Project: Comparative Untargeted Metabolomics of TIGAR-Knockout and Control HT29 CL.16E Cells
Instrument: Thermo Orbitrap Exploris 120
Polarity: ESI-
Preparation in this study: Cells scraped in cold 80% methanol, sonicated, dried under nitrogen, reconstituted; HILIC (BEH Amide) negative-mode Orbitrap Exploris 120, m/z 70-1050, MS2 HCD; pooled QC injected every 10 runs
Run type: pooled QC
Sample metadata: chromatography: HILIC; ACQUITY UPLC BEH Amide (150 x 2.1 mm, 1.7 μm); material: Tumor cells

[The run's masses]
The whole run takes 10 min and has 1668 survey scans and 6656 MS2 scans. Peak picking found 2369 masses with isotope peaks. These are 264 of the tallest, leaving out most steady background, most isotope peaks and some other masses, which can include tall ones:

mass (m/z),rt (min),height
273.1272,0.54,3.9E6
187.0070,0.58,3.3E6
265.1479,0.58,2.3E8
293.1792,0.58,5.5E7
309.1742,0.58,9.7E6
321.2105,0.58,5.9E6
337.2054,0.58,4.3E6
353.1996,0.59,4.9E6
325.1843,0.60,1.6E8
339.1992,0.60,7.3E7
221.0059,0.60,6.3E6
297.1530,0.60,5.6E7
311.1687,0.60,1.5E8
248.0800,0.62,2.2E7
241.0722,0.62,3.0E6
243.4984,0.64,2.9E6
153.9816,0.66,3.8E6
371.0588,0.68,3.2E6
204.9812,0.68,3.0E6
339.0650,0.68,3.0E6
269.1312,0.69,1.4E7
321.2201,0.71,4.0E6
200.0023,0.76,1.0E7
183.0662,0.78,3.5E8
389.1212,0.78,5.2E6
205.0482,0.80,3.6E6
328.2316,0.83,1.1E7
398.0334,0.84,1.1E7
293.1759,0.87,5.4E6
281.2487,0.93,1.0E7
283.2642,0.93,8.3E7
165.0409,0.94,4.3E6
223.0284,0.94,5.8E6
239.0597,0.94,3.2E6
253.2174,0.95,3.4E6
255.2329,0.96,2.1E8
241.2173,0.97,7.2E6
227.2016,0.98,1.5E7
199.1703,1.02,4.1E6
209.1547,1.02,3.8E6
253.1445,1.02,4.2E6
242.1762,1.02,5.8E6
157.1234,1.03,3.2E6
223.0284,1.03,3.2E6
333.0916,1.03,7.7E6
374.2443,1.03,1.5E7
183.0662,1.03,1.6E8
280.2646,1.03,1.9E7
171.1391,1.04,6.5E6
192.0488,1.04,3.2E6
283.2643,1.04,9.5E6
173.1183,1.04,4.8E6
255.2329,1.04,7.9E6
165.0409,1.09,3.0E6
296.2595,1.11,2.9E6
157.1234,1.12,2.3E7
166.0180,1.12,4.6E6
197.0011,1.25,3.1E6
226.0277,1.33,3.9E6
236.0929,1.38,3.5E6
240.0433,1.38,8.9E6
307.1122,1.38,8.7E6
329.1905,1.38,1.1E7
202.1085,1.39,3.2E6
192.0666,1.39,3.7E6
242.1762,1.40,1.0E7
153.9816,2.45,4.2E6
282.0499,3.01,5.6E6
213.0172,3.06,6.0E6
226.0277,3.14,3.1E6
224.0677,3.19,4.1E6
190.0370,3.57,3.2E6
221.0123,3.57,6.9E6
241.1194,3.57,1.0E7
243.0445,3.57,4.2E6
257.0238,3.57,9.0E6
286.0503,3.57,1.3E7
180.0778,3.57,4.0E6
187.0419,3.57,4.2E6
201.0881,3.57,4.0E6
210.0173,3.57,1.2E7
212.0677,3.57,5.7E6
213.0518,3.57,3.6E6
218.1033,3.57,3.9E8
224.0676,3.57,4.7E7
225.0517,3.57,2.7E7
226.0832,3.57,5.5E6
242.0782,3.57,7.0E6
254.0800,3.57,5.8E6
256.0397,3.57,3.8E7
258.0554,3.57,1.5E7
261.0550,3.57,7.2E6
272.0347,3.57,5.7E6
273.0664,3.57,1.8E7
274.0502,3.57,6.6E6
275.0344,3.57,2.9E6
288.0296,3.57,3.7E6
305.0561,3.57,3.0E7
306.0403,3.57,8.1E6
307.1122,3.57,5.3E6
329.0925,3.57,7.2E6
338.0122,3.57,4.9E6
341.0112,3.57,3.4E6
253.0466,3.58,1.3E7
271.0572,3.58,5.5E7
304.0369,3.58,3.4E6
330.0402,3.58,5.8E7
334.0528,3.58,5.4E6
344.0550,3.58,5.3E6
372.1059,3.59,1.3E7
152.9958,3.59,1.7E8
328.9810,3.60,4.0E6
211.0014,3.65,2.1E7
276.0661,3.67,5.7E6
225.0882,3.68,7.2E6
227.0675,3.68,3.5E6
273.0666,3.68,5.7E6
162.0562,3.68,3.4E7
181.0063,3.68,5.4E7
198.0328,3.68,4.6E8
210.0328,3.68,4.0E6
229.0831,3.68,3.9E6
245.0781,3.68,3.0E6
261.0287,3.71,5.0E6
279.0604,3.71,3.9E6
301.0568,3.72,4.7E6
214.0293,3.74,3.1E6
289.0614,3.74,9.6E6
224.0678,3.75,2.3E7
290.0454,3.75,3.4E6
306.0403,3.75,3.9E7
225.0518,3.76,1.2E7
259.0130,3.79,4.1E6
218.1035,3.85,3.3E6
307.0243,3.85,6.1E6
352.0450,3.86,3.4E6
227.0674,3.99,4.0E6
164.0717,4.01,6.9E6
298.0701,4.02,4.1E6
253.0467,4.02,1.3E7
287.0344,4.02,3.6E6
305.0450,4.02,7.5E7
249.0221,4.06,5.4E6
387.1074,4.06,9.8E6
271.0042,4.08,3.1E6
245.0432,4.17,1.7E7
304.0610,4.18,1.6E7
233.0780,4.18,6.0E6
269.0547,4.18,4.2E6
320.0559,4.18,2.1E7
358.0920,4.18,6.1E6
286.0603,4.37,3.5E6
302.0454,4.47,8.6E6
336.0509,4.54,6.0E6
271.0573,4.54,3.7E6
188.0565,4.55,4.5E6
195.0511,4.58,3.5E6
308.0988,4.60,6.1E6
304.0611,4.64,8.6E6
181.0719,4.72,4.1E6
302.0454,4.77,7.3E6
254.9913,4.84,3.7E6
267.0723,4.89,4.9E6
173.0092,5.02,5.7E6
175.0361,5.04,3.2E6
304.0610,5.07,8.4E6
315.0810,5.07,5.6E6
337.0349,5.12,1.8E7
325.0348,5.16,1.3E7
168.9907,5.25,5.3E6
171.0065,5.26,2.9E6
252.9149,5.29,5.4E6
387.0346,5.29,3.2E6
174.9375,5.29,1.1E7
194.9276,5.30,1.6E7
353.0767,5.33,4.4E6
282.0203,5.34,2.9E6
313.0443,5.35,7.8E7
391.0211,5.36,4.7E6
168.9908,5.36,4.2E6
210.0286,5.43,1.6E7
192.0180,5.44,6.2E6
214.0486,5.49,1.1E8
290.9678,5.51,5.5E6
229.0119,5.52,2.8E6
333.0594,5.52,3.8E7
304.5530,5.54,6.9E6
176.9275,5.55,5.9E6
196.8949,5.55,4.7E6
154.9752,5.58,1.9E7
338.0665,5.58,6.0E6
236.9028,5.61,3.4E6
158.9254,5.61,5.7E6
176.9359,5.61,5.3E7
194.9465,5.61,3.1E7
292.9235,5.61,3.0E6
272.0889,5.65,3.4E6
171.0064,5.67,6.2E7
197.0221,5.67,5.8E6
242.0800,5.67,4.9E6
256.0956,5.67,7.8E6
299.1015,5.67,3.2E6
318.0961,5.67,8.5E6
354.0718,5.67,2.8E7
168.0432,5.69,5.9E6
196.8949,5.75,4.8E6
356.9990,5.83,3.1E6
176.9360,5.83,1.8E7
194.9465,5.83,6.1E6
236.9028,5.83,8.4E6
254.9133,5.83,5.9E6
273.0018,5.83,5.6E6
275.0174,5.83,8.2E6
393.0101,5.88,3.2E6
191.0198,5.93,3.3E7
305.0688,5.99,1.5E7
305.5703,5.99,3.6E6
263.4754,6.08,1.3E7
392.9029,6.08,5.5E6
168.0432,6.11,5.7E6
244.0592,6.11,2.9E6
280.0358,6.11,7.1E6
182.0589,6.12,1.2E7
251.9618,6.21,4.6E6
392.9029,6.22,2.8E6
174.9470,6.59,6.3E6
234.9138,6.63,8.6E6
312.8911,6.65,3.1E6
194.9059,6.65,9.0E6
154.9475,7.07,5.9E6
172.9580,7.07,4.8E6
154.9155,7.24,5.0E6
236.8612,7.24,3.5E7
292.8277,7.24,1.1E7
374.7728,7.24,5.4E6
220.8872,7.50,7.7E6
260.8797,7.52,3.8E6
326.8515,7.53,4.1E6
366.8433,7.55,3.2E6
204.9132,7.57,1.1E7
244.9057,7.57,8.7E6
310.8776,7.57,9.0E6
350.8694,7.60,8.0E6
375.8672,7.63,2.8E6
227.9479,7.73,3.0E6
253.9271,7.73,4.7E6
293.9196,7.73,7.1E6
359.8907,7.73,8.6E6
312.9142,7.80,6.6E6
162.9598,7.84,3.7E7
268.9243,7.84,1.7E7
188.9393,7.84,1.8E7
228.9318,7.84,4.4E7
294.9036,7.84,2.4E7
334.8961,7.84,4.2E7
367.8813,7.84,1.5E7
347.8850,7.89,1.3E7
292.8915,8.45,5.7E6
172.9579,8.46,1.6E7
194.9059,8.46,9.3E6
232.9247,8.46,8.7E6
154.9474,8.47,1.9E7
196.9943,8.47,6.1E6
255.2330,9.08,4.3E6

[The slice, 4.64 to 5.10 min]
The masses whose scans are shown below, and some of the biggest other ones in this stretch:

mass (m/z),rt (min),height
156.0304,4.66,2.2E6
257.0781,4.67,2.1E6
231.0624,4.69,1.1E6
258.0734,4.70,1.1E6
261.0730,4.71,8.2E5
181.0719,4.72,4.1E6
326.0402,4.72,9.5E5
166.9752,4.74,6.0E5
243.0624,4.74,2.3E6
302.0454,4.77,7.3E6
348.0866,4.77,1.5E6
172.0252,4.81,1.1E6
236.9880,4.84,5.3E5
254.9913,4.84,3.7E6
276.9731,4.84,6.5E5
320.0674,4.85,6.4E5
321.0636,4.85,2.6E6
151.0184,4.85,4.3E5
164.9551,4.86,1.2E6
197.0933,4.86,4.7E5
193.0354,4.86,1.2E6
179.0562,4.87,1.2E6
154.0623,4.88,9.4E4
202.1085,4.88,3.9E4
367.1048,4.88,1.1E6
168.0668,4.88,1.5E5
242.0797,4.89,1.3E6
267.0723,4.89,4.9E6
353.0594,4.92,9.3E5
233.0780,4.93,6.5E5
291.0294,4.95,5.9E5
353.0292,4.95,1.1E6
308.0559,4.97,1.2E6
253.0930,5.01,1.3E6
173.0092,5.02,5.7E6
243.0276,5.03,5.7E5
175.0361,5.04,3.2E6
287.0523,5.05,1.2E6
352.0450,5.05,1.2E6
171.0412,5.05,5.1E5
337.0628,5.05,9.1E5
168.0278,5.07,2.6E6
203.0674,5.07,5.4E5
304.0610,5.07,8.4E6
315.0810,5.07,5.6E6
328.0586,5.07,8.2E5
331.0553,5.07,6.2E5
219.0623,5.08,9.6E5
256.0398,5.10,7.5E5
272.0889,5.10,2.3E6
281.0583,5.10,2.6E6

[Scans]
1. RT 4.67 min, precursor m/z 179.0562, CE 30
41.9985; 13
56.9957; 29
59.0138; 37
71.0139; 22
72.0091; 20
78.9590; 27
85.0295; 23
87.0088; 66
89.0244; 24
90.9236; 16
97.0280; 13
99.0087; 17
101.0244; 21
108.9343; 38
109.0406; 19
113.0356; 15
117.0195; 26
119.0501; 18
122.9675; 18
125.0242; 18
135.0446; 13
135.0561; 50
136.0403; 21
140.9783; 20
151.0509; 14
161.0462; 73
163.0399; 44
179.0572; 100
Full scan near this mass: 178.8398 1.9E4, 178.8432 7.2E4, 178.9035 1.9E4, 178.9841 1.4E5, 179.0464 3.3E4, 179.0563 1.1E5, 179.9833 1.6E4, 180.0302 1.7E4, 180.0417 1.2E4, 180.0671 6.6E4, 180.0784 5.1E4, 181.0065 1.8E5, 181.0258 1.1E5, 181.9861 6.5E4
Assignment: Tentatively myo-Inositol, OC1C(O)C(O)C(O)C(O)C1O or a related isomer (C6H12O6, [M-H]-). The spectrum may be mixed.

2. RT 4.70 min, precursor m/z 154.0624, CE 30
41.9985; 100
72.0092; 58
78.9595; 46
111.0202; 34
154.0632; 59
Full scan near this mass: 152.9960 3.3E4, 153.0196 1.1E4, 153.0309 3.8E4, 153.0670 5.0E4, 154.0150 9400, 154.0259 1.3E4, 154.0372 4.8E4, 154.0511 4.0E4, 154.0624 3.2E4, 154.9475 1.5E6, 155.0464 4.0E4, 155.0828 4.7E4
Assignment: The ion is C6H8N3O2-.
Fragment ions:
- m/z 154.0632 precursor
- m/z 111.0202 C4H3N2O2-
- m/z 72.0092 C2H2NO2-
- m/z 41.9985 CNO-

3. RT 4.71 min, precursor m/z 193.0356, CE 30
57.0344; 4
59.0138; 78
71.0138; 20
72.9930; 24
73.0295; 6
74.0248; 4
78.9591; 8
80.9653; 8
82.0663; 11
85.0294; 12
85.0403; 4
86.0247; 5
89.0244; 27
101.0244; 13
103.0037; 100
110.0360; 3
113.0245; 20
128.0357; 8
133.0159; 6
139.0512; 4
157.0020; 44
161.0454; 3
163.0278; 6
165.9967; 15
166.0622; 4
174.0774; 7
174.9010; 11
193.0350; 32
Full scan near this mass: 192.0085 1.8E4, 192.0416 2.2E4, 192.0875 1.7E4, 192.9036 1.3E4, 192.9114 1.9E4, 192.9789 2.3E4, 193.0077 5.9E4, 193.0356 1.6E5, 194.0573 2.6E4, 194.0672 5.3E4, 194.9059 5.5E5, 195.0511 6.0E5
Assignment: The ion is C6H9O7-.
Fragment ions:
- m/z 193.0350 precursor
- m/z 113.0245 C5H5O3-
- m/z 103.0037 C3H3O4-
- m/z 101.0244 C4H5O3-
- m/z 89.0244 C3H5O3-
- m/z 85.0294 C4H5O2-
- m/z 73.0295 C3H5O2-
- m/z 72.9930 C2HO3-
- m/z 71.0138 C3H3O2-
- m/z 59.0138 C2H3O2-

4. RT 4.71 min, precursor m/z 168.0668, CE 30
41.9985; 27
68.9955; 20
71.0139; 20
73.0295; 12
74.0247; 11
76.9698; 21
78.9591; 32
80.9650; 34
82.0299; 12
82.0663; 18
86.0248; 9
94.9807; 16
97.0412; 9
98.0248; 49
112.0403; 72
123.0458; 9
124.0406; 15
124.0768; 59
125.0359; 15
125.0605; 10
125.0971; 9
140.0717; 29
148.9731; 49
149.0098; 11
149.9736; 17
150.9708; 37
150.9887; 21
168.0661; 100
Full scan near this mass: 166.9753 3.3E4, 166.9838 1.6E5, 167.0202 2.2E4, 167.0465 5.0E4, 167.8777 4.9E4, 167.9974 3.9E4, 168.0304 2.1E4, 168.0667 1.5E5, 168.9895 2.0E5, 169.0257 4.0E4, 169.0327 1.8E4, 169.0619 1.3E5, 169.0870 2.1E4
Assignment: Ion formula probably C8H10NO3-. The spectrum may be mixed.
Fragment ions:
- m/z 168.0661 precursor
- m/z 140.0717 C7H10NO2-
- m/z 125.0605 C7H9O2-
- m/z 124.0768 C7H10NO-
- m/z 124.0406 C6H6NO2-
- m/z 123.0458 C7H7O2-
- m/z 112.0403 C5H6NO2-
- m/z 98.0248 C4H4NO2-
- m/z 86.0248 C3H4NO2-
- m/z 82.0663 C5H8N-
- m/z 82.0299 C4H4NO-
- m/z 74.0247 C2H4NO2-
- m/z 73.0295 C3H5O2-
- m/z 71.0139 C3H3O2-
- m/z 41.9985 CNO-

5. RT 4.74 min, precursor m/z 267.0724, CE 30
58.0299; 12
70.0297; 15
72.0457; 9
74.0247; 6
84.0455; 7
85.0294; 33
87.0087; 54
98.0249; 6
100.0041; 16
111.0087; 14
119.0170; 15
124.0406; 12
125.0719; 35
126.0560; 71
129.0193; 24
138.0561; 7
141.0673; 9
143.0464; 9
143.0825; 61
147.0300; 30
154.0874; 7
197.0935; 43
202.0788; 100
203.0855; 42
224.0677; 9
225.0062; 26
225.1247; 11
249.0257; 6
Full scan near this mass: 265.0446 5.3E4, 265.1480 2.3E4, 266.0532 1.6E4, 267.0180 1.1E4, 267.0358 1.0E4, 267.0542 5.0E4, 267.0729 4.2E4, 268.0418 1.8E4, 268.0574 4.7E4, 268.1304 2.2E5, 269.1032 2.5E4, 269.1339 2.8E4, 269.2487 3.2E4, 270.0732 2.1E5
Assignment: The ion is C9H15O9-. This scan alone may not settle the call. Much of the strong signal is not assigned to this ion. The spectrum may be mixed.

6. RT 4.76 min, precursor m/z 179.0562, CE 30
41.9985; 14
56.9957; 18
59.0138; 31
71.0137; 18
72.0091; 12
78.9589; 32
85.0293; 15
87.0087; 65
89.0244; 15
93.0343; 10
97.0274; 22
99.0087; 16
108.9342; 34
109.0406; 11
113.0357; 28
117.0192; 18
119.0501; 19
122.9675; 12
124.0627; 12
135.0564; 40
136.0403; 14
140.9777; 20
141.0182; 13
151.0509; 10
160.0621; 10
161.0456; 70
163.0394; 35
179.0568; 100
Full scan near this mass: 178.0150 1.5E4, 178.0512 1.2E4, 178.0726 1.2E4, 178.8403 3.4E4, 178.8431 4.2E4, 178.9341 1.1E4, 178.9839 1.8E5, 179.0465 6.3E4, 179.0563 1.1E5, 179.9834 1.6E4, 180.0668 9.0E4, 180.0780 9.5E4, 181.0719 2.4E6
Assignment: Tentatively myo-Inositol, OC1C(O)C(O)C(O)C(O)C1O or a related isomer (C6H12O6, [M-H]-). The spectrum may be mixed.

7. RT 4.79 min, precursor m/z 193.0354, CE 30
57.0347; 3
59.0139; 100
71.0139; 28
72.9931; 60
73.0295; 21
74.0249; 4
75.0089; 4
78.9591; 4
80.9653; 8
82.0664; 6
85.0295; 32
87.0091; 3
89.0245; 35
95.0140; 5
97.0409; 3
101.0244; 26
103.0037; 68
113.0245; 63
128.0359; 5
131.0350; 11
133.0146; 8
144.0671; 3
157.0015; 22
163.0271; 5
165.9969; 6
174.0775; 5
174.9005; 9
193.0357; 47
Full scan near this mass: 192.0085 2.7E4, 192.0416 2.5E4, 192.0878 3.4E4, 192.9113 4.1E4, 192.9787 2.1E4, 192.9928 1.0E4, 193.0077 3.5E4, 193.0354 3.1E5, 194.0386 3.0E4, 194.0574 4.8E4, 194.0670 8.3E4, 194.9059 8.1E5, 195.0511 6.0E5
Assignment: The ion is C6H9O7-.
Fragment ions:
- m/z 193.0357 precursor
- m/z 133.0146 C4H5O5-
- m/z 131.0350 C5H7O4-
- m/z 113.0245 C5H5O3-
- m/z 103.0037 C3H3O4-
- m/z 101.0244 C4H5O3-
- m/z 95.0140 C5H3O2-
- m/z 89.0245 C3H5O3-
- m/z 85.0295 C4H5O2-
- m/z 73.0295 C3H5O2-
- m/z 72.9931 C2HO3-
- m/z 71.0139 C3H3O2-
- m/z 59.0139 C2H3O2-

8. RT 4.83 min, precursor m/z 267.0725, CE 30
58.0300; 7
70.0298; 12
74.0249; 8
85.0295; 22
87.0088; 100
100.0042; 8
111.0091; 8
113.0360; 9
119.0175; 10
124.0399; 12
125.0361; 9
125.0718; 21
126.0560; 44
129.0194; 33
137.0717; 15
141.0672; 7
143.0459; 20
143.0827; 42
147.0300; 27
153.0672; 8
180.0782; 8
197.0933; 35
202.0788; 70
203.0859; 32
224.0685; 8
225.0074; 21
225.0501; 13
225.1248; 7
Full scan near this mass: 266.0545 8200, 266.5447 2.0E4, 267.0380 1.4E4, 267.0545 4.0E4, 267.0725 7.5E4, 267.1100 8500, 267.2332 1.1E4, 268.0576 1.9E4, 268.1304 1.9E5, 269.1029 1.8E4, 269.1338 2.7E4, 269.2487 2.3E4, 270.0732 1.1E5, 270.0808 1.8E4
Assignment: The ion is C9H15O9-. This scan alone may not settle the call. Much of the strong signal is not assigned to this ion. The spectrum may be mixed.

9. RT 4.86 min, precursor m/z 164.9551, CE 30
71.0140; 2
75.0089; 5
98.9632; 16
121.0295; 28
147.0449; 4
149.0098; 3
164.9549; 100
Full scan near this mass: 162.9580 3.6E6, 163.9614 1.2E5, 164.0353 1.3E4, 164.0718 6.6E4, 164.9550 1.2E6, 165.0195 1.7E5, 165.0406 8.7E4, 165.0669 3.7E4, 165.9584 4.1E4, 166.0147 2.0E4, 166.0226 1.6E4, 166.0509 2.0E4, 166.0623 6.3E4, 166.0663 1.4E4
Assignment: No annotation.

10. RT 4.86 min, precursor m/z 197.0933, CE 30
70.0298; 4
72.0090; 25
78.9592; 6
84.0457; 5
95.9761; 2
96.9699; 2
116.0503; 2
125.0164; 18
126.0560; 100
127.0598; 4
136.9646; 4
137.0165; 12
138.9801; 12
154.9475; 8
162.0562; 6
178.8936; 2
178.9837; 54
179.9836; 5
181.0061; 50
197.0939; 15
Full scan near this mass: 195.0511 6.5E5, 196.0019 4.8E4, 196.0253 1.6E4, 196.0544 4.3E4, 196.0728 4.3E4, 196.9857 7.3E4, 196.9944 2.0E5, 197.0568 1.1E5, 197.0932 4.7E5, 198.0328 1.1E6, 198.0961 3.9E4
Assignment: Fragments with one fitting formula: 126.0560 C6H8NO2-, 72.0090 C2H2NO2-.

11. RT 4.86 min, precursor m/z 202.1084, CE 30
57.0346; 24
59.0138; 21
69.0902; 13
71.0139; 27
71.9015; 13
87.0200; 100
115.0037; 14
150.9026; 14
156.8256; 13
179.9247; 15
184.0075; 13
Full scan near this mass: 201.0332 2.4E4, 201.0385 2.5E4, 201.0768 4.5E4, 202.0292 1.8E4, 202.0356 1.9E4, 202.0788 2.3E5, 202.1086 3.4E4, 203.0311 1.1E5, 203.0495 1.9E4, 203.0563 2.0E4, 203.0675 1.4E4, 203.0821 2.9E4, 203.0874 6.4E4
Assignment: Ion formula probably C9H16NO4-. The spectrum may be mixed.

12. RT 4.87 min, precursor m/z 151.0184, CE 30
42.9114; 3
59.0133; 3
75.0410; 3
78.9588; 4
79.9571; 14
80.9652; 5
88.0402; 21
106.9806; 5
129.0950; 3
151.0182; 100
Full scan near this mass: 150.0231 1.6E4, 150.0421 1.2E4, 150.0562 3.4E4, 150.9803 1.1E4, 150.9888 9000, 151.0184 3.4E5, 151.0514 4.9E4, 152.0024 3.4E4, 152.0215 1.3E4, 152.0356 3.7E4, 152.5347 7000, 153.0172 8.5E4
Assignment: Ion formula probably C3H7N2O3S-.
Fragment ions:
- m/z 151.0182 precursor
- m/z 106.9806 C2H3O3S-
- m/z 88.0402 C3H6NO2-
- m/z 80.9652 HO3S-
- m/z 59.0133 C2H3O2-
Chance of each structure for C3H8N2O3S [M-H]-:
- NC=NCCS(=O)(=O)O (in silico) 0.15
- not listed 0.85

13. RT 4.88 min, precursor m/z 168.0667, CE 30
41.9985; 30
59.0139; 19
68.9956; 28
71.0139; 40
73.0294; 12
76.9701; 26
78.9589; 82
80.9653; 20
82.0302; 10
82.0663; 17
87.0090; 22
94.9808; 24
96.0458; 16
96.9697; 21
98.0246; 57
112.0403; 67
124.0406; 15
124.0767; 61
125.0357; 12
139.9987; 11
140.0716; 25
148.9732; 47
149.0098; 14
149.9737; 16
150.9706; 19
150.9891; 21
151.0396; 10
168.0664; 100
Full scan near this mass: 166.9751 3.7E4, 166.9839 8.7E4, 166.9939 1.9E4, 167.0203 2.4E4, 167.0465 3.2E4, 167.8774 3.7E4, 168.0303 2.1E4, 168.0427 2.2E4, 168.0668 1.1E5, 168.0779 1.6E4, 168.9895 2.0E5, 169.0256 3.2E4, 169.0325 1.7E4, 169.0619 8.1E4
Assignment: Ion formula probably C8H10NO3-. The spectrum may be mixed.
Fragment ions:
- m/z 168.0664 precursor
- m/z 151.0396 C8H7O3-
- m/z 140.0716 C7H10NO2-
- m/z 124.0767 C7H10NO-
- m/z 124.0406 C6H6NO2-
- m/z 112.0403 C5H6NO2-
- m/z 98.0246 C4H4NO2-
- m/z 96.0458 C5H6NO-
- m/z 87.0090 C3H3O3-
- m/z 82.0663 C5H8N-
- m/z 82.0302 C4H4NO-
- m/z 73.0294 C3H5O2-
- m/z 71.0139 C3H3O2-
- m/z 59.0139 C2H3O2-
- m/z 41.9985 CNO-

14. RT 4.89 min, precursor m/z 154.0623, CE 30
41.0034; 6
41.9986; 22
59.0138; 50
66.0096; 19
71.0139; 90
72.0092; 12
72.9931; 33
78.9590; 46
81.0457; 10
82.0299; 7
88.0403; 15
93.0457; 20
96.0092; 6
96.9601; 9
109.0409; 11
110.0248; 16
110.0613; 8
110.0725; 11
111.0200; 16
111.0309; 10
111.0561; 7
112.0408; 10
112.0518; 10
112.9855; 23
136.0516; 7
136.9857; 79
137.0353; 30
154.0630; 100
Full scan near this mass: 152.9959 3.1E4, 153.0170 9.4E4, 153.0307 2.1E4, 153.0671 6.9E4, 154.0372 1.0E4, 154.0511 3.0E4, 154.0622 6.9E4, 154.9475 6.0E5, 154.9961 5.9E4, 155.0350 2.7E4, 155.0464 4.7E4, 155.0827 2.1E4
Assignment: The ion is C6H8N3O2-.
Fragment ions:
- m/z 154.0630 precursor
- m/z 137.0353 C6H5N2O2-
- m/z 136.0516 C6H6N3O-
- m/z 112.0518 C4H6N3O-
- m/z 112.0408 C5H6NO2-
- m/z 111.0561 C5H7N2O-
- m/z 111.0200 C4H3N2O2-
- m/z 110.0725 C5H8N3-
- m/z 110.0248 C5H4NO2-
- m/z 109.0409 C5H5N2O-
- m/z 96.0092 C4H2NO2-
- m/z 93.0457 C5H5N2-
- m/z 88.0403 C3H6NO2-
- m/z 82.0299 C4H4NO-
- m/z 81.0457 C4H5N2-
- m/z 72.0092 C2H2NO2-
- m/z 71.0139 C3H3O2-
- m/z 59.0138 C2H3O2-
- m/z 41.9986 CNO-
- m/z 41.0034 C2HO-

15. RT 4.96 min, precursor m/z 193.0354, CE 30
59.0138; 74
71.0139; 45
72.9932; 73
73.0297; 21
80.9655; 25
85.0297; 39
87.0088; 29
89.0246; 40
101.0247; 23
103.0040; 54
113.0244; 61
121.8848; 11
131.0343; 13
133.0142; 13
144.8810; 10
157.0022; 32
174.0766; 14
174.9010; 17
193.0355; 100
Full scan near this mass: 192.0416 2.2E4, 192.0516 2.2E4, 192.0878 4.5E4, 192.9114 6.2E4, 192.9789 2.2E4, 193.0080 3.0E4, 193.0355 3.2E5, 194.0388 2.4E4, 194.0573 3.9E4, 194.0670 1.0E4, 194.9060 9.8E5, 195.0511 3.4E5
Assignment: The ion is C6H9O7-. Likely class: Organooxygen compounds.
Fragment ions:
- m/z 193.0355 precursor
- m/z 133.0142 C4H5O5-
- m/z 131.0343 C5H7O4-
- m/z 113.0244 C5H5O3-
- m/z 103.0040 C3H3O4-
- m/z 101.0247 C4H5O3-
- m/z 89.0246 C3H5O3-
- m/z 87.0088 C3H3O3-
- m/z 85.0297 C4H5O2-
- m/z 73.0297 C3H5O2-
- m/z 72.9932 C2HO3-
- m/z 71.0139 C3H3O2-
- m/z 59.0138 C2H3O2-

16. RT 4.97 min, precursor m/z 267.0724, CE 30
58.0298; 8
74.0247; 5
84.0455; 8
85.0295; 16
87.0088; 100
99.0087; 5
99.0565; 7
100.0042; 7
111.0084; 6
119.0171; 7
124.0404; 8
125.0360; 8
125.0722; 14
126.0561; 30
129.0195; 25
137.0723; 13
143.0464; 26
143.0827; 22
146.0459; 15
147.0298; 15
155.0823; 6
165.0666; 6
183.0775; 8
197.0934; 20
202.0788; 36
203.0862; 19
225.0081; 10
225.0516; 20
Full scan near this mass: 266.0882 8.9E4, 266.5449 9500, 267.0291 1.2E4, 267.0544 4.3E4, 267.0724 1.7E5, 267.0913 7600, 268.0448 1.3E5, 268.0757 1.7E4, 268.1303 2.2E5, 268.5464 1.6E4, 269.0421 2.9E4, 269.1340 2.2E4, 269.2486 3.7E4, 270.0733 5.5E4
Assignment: The ion is C9H15O9-. This scan alone may not settle the call. Much of the strong signal is not assigned to this ion.

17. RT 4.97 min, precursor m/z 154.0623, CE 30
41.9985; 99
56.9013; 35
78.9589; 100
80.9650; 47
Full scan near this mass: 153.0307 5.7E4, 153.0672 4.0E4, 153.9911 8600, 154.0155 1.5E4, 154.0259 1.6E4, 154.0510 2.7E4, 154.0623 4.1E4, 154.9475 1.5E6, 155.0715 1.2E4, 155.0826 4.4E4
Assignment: The ion is C6H8N3O2-. Much of the strong signal is not assigned to this ion. The spectrum may be mixed.

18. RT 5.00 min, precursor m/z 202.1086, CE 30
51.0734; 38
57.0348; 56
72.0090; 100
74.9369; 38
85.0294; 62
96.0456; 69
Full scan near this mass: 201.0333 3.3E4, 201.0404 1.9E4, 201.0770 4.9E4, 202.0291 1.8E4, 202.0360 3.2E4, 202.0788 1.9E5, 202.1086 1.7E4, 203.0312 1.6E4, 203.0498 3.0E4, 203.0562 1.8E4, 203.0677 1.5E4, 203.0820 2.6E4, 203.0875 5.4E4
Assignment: The ion is C9H16NO4-.
Fragment ions:
- m/z 96.0456 C5H6NO-
- m/z 85.0294 C4H5O2-
- m/z 72.0090 C2H2NO2-
- m/z 57.0348 C3H5O-

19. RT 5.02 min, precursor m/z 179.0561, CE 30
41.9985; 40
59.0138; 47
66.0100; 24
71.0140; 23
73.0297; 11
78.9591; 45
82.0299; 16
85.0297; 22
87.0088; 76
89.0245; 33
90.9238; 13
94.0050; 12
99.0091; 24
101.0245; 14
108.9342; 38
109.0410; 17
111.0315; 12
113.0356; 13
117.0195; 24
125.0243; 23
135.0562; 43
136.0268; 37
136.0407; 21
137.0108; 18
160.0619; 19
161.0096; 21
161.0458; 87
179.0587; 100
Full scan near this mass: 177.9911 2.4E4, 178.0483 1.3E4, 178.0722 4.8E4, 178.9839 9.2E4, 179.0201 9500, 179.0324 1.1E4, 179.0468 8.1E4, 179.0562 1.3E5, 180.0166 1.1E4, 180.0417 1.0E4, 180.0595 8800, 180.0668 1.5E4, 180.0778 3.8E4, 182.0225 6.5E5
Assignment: Precursor loses H2O to 161.0458. Fragments with one fitting formula: 161.0458 C6H9O5-, 117.0195 C4H5O4-, 113.0356 C4H5N2O2-, 109.0410 C5H5N2O-, 101.0245 C4H5O3-, 89.0245 C3H5O3-, 87.0088 C3H3O3-, 85.0297 C4H5O2-, 82.0299 C4H4NO-, 73.0297 C3H5O2-, 71.0140 C3H3O2-, 59.0138 C2H3O2-. The spectrum may be mixed.

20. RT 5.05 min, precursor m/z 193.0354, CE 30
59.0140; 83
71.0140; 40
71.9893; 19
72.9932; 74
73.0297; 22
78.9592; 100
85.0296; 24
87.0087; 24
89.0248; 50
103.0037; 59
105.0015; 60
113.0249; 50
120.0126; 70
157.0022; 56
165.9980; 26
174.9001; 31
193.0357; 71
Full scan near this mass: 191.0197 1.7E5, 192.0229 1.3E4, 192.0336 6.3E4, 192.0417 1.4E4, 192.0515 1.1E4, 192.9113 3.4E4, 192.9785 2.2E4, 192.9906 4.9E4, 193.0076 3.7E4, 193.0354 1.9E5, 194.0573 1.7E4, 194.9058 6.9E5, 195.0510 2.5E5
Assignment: The ion is C6H9O7-.
Fragment ions:
- m/z 193.0357 precursor
- m/z 113.0249 C5H5O3-
- m/z 103.0037 C3H3O4-
- m/z 89.0248 C3H5O3-
- m/z 87.0087 C3H3O3-
- m/z 85.0296 C4H5O2-
- m/z 73.0297 C3H5O2-
- m/z 72.9932 C2HO3-
- m/z 71.0140 C3H3O2-
- m/z 59.0140 C2H3O2-

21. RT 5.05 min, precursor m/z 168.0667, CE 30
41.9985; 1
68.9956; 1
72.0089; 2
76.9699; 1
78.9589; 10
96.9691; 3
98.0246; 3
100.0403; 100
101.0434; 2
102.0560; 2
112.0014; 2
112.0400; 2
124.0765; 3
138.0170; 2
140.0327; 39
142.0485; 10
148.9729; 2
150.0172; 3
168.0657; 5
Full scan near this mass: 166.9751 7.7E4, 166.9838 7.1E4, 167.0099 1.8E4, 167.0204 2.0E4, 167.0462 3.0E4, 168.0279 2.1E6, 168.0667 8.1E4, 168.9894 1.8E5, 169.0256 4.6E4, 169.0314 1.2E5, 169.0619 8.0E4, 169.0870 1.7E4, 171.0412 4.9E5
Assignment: Ion formula probably C8H10NO3-. The spectrum may be mixed.
Fragment ions:
- m/z 168.0657 precursor
- m/z 100.0403 C4H6NO2-

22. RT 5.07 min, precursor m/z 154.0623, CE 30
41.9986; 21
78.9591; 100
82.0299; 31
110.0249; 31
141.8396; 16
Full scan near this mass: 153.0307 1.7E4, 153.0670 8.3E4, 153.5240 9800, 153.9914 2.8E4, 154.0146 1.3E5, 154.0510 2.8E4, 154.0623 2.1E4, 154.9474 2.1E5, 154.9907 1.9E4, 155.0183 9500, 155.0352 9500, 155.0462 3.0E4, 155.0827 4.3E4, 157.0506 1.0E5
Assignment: The ion is C6H8N3O2-. Much of the strong signal is not assigned to this ion. The spectrum may be mixed.

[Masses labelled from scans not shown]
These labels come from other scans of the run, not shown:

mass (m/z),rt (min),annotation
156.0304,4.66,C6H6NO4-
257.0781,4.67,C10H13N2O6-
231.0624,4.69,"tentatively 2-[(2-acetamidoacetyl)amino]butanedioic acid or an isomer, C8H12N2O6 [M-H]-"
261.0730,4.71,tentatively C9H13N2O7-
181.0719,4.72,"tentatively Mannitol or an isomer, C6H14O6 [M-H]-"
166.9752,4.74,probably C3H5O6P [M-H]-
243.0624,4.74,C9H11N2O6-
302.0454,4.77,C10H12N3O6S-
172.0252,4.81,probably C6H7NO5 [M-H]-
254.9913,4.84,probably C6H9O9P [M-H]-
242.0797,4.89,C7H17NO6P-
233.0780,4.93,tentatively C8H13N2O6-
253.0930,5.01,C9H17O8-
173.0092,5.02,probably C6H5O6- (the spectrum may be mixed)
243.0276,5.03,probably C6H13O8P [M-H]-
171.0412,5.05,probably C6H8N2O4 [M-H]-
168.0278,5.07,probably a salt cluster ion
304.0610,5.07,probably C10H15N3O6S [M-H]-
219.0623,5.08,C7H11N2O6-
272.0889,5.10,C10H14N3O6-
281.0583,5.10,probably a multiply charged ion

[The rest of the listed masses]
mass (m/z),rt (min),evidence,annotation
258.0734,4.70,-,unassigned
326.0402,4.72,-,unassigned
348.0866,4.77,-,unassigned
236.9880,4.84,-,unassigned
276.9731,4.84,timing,probably [M+Na-2H]- of the molecule that gives 254.9913 (C6H9O9P)
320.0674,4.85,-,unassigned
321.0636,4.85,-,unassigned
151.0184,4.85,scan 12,tentatively C3H7N2O3S-
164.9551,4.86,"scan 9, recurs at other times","unassigned (perhaps background, or a peak's tail)"
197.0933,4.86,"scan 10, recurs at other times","unassigned (perhaps background, or a peak's tail)"
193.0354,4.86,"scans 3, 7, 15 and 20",C6H9O7-
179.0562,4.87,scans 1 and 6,"tentatively myo-Inositol or an isomer, C6H12O6 [M-H]- (the spectrum may be mixed)"
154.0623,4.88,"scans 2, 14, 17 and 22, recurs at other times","C6H8N3O2- (perhaps background, or a peak's tail)"
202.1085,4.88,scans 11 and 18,tentatively C9H16NO4- (the spectrum may be mixed)
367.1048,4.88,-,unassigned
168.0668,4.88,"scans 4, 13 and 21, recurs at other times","tentatively C8H10NO3- (the spectrum may be mixed) (perhaps background, or a peak's tail)"
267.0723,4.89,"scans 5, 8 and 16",probably C9H15O9- (the spectrum may be mixed)
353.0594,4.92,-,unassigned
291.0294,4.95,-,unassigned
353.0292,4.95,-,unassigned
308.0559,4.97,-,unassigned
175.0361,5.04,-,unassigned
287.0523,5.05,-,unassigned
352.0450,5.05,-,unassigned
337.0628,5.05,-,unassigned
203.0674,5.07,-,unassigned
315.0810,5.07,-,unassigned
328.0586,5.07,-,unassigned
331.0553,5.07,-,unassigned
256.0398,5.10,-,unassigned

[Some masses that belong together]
- At 4.84 min, 2 masses probably come from one molecule, C6H9O9P: 254.9913 [M-H]- and 276.9731 [M+Na-2H]-.